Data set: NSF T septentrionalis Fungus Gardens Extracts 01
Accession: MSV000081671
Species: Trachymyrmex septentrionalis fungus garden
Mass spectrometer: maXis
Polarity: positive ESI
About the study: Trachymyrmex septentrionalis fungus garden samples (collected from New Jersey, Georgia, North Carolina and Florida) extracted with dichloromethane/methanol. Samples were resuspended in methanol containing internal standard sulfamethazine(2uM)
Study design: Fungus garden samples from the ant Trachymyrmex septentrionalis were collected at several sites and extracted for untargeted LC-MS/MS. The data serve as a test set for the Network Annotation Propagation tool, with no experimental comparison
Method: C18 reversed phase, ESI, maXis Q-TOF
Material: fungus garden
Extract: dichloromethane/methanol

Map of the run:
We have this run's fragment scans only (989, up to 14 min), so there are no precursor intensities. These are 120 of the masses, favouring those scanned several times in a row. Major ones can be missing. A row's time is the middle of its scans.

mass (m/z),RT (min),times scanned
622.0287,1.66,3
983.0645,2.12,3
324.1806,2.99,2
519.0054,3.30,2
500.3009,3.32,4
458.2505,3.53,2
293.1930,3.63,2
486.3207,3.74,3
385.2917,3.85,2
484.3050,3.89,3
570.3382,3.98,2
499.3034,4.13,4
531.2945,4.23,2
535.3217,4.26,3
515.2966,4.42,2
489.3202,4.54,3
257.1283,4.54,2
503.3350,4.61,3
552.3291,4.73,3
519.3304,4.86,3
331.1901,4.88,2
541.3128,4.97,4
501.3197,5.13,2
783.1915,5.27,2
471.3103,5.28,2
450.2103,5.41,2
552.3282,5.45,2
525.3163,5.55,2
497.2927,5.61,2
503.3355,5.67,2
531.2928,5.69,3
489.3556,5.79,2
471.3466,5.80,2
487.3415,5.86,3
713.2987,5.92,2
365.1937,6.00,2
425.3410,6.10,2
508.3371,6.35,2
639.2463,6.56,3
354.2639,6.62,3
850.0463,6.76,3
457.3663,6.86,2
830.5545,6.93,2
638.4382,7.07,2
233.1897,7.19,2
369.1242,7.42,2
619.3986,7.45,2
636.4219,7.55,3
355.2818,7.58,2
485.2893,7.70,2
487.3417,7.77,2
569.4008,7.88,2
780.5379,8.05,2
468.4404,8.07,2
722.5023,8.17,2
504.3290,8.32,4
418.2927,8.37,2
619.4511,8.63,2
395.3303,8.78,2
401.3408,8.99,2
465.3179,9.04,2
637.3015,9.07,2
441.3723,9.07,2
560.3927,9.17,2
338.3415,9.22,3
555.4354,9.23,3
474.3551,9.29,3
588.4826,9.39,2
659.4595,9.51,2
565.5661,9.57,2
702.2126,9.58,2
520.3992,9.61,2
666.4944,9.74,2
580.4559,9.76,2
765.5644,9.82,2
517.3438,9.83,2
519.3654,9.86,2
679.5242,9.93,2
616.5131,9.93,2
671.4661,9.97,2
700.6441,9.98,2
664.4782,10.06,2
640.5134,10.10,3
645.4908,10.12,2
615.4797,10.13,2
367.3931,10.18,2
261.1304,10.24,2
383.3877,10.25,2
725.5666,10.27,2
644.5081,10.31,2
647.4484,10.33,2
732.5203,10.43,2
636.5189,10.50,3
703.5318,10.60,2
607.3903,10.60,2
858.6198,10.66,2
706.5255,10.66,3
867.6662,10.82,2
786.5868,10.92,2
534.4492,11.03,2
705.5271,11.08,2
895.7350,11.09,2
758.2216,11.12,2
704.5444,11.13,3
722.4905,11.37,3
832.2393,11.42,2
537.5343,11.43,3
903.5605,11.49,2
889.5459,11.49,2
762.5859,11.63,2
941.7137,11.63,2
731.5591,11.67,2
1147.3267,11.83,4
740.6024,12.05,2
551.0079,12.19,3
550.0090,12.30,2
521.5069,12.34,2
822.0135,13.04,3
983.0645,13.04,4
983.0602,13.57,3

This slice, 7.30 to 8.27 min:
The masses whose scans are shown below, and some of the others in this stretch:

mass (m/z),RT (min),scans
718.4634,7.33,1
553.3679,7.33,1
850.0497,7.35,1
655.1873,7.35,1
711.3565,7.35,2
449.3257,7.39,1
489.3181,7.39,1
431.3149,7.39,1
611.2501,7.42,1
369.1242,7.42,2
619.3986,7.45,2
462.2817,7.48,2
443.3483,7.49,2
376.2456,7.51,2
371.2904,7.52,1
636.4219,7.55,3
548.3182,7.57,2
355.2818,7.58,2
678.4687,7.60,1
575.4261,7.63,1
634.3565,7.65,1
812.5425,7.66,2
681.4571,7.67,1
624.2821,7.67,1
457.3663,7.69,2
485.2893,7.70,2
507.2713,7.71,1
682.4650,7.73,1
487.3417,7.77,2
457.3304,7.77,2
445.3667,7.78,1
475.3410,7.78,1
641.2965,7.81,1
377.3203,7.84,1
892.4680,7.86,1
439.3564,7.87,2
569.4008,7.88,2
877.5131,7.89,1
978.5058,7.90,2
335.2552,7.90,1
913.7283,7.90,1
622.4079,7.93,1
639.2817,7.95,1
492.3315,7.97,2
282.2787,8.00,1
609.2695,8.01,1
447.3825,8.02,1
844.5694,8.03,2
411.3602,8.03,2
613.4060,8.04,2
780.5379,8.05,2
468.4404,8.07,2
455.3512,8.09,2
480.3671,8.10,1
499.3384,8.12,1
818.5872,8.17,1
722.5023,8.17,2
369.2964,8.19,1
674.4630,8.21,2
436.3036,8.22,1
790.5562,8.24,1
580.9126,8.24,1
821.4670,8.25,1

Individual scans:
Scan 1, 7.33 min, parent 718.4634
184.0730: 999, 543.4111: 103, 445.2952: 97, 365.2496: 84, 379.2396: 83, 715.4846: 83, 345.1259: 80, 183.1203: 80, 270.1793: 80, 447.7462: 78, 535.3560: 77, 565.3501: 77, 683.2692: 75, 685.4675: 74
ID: Tentatively the lipid PS 31:2 (C37H68NO10P, [M+H]+). Confidence 0.57.
Assigned peaks: 184.0730 C5H15NO4P+; 379.2396 C22H36O3P+; 565.3501 C28H54O9P+

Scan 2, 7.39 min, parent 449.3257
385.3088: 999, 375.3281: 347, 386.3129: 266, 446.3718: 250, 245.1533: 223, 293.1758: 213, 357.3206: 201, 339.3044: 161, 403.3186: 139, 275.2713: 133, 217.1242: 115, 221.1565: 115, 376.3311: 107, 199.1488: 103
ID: The ion is C27H45O5+. Confidence 0.94.
Assigned peaks: 199.1488 C15H19+; 245.1533 C16H21O2+; 293.1758 C17H25O4+; 339.3044 C25H39+; 385.3088 C26H41O2+ (CH2O2 + H2O lost); 403.3186 C26H43O3+ (CH2O2 lost)

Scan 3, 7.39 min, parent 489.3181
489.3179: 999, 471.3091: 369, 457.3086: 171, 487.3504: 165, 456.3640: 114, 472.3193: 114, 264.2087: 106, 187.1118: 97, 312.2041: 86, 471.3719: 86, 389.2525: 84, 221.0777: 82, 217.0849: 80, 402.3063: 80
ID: Best ion formula, uncertain: C27H46NaO6+.

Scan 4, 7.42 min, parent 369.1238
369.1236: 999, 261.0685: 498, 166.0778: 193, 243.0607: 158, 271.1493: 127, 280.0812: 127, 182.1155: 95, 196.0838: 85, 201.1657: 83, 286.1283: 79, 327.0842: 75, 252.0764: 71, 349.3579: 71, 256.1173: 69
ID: C21H22O4P+; most likely C21H21O4P as [M+H]+. No structure assigned.

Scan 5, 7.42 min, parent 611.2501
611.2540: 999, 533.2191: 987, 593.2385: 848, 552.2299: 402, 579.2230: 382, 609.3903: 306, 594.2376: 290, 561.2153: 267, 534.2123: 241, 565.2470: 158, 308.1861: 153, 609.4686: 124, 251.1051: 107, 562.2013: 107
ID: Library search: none. No confident formula. Neutral losses: H2O to 593.2385, CH4O to 579.2230.

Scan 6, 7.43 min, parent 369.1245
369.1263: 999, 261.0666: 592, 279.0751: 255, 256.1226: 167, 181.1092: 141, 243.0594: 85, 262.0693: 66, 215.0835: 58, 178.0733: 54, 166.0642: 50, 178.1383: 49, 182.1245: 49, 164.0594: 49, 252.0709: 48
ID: [M+H]+ of C21H21O4P; best candidate, uncertain: Tris(4-methylphenyl) phosphate, Cc1ccc(OP(=O)(Oc2ccc(C)cc2)Oc2ccc(C)cc2)cc1.

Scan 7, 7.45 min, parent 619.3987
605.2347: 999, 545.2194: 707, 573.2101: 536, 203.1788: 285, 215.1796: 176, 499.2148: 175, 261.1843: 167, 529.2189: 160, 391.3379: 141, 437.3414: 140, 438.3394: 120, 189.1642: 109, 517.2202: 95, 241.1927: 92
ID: C39H55O6+; most likely C39H54O6 as [M+H]+. No structure assigned. Some main peaks are unassigned, so the spectrum may be mixed.

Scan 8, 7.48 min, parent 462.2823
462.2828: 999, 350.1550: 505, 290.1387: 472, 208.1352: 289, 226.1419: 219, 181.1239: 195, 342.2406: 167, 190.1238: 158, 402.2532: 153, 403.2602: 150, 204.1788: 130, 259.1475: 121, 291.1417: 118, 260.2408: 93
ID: Best ion formula, uncertain: C24H41NNaO6+. A better scan would help confirm this.

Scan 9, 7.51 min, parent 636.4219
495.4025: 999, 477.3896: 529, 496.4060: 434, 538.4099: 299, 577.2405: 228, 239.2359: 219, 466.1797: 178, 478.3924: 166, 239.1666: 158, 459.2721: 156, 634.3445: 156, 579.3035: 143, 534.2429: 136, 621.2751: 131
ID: Best ion formula, uncertain: C32H63NO9P+.

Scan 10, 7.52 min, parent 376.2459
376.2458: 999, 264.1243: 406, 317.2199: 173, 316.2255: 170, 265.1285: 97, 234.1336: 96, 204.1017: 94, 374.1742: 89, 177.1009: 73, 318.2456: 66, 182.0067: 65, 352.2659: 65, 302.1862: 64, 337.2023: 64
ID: Best ion formula, uncertain: C20H35NNaO4+. A better scan would help confirm this.

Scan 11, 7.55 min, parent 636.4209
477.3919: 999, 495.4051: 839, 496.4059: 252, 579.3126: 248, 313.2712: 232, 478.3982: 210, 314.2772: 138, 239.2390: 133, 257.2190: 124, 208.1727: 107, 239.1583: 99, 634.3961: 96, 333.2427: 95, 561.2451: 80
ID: Best ion formula, uncertain: C32H63NO9P+. A better scan would help confirm this. Confidence 0.77.
Assigned peaks: 333.2427 C21H33O3+; 477.3919 C30H53O4+; 495.4051 C30H55O5+

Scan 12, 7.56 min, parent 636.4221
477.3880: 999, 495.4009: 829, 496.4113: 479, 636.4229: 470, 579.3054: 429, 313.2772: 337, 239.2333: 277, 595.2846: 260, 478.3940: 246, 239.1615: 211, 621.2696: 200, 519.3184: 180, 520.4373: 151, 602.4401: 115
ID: Best ion formula, uncertain: C32H63NO9P+.

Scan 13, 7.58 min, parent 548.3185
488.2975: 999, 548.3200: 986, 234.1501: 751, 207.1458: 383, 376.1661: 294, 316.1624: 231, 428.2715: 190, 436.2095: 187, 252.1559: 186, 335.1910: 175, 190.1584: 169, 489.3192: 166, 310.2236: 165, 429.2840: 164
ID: Best ion formula, uncertain: C28H47NNaO8+. A better scan would help confirm this.

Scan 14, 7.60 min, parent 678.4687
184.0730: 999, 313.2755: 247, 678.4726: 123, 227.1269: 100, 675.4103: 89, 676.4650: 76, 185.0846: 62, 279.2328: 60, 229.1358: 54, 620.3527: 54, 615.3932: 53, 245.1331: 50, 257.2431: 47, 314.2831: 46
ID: Best ion formula, uncertain: C35H69NO9P+. Confidence 0.63.
Assigned peaks: 184.0730 C5H15NO4P+; 227.1269 C12H19O4+; 245.1331 C19H17+; 279.2328 C18H31O2+; 313.2755 C22H35N+•; 314.2831 C22H36N+; 678.4726 C35H69NO9P+ precursor

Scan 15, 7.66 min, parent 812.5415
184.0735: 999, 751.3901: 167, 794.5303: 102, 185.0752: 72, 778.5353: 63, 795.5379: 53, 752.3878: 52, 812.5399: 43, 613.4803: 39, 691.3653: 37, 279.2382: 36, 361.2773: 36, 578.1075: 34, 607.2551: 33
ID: Probably PC 36:5;O2, C44H78NO10P, as [M+H]+. Confidence 0.74.
Assigned peaks: 184.0735 C5H15NO4P+; 794.5303 C44H77NO9P+ (H2O lost); 812.5399 C44H79NO10P+ precursor

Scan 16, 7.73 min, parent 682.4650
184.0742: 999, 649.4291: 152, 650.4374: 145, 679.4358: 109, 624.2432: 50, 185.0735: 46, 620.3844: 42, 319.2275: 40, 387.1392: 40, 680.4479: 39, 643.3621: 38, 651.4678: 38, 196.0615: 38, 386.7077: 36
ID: Best ion formula, uncertain: C34H69NO10P+.

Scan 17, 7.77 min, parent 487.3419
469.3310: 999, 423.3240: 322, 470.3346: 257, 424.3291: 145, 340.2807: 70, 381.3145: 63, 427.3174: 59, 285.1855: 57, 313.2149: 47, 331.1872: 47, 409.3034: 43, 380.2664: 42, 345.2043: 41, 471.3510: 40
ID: C30H47O5+; most likely C30H46O5 as [M+H]+. No structure assigned. Confidence 0.95.
Assigned peaks: 285.1855 C19H25O2+; 313.2149 C21H29O2+; 345.2043 C21H29O4+; 381.3145 C27H41O+; 423.3240 C29H43O2+ (CH2O2 + H2O lost); 469.3310 C30H45O4+ (H2O lost)

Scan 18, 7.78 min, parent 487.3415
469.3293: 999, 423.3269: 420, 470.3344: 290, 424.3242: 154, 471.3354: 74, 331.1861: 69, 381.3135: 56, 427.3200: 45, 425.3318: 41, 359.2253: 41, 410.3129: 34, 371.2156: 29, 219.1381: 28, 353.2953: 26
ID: C30H47O5+; most likely C30H46O5 as [M+H]+. No structure assigned. A better scan would help confirm this. Confidence 0.83.
Assigned peaks: 381.3135 C27H41O+; 423.3269 C29H43O2+ (CH2O2 + H2O lost); 427.3200 C28H43O3+ (C2H4O2 lost); 469.3293 C30H45O4+ (H2O lost)
Structure candidates for C30H46O5 [M+H]+, most likely first: Quillaic acid, CC1(C)CCC2(C(=O)O)C(O)CC3(C)C(=CCC4C5(C)CCC(O)C(C)(C=O)C5CCC43C)C2C1: 0.08; Glabric acid, CC12CCC3(C)C(=CC(=O)C4C5(C)CCC(O)C(C)(C)C5CCC43C)C1CC(C)(C(=O)O)C(O)C2: 0.06; other: 0.86

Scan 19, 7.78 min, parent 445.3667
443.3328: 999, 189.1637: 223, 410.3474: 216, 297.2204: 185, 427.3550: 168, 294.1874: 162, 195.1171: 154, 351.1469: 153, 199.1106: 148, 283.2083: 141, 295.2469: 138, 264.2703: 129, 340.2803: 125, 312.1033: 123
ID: Best ion formula, uncertain: C29H49O3+. Some main peaks are unassigned, so the spectrum may be mixed.

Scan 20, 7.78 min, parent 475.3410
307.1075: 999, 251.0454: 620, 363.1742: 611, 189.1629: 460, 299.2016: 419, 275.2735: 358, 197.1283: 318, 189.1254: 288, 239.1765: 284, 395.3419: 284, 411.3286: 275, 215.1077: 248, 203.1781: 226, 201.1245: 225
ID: Best ion formula, uncertain: C29H47O5+. Some main peaks are unassigned, so the spectrum may be mixed.

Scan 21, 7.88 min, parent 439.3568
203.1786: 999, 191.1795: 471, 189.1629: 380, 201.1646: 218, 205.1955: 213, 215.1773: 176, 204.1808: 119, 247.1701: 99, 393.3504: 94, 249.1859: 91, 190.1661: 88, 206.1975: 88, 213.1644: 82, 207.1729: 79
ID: The ion is C30H47O2+. Confidence 1.00. Likely class: Prenol lipids.
Assigned peaks: 189.1629 C14H21+; 191.1795 C14H23+; 203.1786 C15H23+; 205.1955 C15H25+; 213.1644 C16H21+; 247.1701 C16H23O2+; 249.1859 C16H25O2+; 393.3504 C29H45+ (CH2O2 lost)

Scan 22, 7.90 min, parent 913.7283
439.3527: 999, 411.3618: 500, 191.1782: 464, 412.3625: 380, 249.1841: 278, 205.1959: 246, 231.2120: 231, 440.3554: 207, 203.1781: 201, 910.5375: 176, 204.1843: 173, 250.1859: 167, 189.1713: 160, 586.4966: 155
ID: Best ion formula, uncertain: C60H97O6+. Some main peaks are unassigned, so the spectrum may be mixed.

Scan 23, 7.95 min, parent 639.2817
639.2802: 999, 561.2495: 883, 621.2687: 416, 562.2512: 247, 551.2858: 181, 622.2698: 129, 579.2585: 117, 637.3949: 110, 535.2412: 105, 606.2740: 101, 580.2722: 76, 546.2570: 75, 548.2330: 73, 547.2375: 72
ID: Best ion formula, uncertain: C36H39N4O7+. Confidence 0.81.
Assigned peaks: 535.2412 C30H35N2O7+; 546.2570 C31H36N3O6+ (C5H3NO lost); 561.2495 C34H33N4O4+ (C2H6O3 lost); 579.2585 C34H35N4O5+ (C2H4O2 lost); 621.2687 C36H37N4O6+ (H2O lost); 639.2802 C36H39N4O7+ precursor
Structure candidates for C36H38N4O7 [M+H]+, most likely first: C=Cc1c2[nH]c(c1C)C=C1NC(=C3c4[nH]c(c(CO)c4C(=O)C3C(=O)OC)C=c3[nH]c(c(C=O)c3CC)=C2)C(CCC(=O)OC)C1C: 0.19; C=Cc1c2[nH]c(c1CO)C=C1NC(=C3c4[nH]c(c(C)c4C(=O)C3C(=O)OC)C=c3[nH]c(c(C=O)c3CC)=C2)C(CCC(=O)OC)C1C: 0.06; other: 0.75

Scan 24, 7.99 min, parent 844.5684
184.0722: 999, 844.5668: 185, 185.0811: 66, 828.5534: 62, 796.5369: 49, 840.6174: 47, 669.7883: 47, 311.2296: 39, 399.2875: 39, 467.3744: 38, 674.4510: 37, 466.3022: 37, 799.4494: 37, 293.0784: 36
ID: Best ion formula, uncertain: C45H83NO11P+. Confidence 0.57.
Assigned peaks: 184.0722 C5H15NO4P+; 185.0811 C9H13O4+; 844.5668 C45H83NO11P+ precursor

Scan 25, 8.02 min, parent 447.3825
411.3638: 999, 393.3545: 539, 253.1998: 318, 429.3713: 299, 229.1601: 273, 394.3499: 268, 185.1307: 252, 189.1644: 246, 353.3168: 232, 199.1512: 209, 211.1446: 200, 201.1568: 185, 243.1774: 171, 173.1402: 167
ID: The ion is C29H51O3+.

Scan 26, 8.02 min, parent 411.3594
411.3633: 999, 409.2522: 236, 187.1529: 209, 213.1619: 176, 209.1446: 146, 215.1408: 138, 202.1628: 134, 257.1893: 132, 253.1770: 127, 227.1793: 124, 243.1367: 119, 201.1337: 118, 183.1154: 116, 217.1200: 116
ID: Best ion formula, uncertain: C29H47O+. A better scan would help confirm this.

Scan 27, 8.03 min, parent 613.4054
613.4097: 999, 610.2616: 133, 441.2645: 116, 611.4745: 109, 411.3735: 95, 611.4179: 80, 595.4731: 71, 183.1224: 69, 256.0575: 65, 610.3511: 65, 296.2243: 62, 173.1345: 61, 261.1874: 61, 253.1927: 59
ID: Best ion formula, uncertain: C35H58NaO7+. Another ion of the same compound would help confirm this.

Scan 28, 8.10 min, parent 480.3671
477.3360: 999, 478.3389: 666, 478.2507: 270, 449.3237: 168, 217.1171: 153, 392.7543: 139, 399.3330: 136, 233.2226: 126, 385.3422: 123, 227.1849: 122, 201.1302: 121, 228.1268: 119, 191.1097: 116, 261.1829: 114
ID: Best ion formula, uncertain: C28H50NO5+. Another ion of the same compound would help confirm this. Some main peaks are unassigned, so the spectrum may be mixed.

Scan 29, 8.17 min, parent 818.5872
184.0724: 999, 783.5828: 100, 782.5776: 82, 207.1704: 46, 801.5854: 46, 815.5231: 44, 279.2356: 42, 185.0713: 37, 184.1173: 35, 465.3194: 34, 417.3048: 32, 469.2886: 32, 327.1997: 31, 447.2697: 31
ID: Tentatively the lipid PC 36:2;O2 (C44H84NO10P, [M+H]+). A better scan would help confirm this. Confidence 0.68.
Assigned peaks: 184.0724 C5H15NO4P+

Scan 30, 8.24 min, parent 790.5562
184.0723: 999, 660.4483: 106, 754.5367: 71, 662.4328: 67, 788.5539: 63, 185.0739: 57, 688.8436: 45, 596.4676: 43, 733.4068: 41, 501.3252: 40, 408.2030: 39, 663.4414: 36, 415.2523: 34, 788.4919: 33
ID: Best ion formula, uncertain: C42H81NO10P+. Confidence 0.57.
Assigned peaks: 184.0723 C5H15NO4P+; 660.4483 C39H65O6P+•; 754.5367 C42H77NO8P+ (2 H2O lost)

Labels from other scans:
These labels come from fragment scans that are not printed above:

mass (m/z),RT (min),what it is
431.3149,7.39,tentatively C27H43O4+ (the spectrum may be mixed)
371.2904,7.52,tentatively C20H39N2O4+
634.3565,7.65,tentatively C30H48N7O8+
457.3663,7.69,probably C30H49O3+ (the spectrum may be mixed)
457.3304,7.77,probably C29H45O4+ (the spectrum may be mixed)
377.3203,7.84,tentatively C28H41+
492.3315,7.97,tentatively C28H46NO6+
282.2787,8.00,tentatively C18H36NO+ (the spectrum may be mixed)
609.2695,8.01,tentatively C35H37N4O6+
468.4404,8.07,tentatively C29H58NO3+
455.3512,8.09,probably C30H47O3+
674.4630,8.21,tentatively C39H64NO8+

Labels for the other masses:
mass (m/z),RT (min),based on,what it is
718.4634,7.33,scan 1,"tentatively PS 31:2, C37H68NO10P [M+H]+"
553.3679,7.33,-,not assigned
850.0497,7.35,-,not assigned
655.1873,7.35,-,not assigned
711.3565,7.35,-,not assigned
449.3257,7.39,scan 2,C27H45O5+
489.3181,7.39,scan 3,tentatively C27H46NaO6+
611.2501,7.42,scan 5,not assigned
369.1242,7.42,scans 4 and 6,"tentatively Tris(4-methylphenyl) phosphate, C21H21O4P [M+H]+, usually a lab contaminant"
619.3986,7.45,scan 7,probably C39H54O6 [M+H]+ (the spectrum may be mixed)
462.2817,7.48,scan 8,tentatively C24H41NNaO6+
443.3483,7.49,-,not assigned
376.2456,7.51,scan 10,tentatively C20H35NNaO4+
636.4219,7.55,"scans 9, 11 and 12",tentatively C32H63NO9P+
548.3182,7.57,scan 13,tentatively C28H47NNaO8+
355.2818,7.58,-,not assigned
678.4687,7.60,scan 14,tentatively C35H69NO9P+
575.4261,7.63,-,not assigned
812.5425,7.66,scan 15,"likely PC 36:5;O2, C44H78NO10P [M+H]+"
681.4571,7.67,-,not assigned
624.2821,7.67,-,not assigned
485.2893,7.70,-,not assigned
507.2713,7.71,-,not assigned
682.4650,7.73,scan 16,tentatively C34H69NO10P+
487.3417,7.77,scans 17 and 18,probably C30H46O5 [M+H]+
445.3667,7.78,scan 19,tentatively C29H49O3+ (the spectrum may be mixed)
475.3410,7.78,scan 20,tentatively C29H47O5+ (the spectrum may be mixed)
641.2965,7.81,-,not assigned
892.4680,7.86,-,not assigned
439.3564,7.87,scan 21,C30H47O2+
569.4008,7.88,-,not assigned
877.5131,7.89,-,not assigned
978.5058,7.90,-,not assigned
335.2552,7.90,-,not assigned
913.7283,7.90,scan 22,tentatively C60H97O6+ (the spectrum may be mixed)
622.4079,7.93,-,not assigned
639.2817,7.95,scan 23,tentatively C36H39N4O7+
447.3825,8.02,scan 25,probably C29H51O3+
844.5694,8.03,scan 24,tentatively C45H83NO11P+
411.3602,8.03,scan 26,tentatively C29H47O+
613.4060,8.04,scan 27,tentatively C35H58NaO7+
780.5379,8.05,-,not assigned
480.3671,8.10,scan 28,tentatively C28H50NO5+ (the spectrum may be mixed)
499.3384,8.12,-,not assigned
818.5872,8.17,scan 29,"tentatively PC 36:2;O2, C44H84NO10P [M+H]+"
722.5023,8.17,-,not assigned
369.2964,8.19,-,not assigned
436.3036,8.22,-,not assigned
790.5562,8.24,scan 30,tentatively C42H81NO10P+
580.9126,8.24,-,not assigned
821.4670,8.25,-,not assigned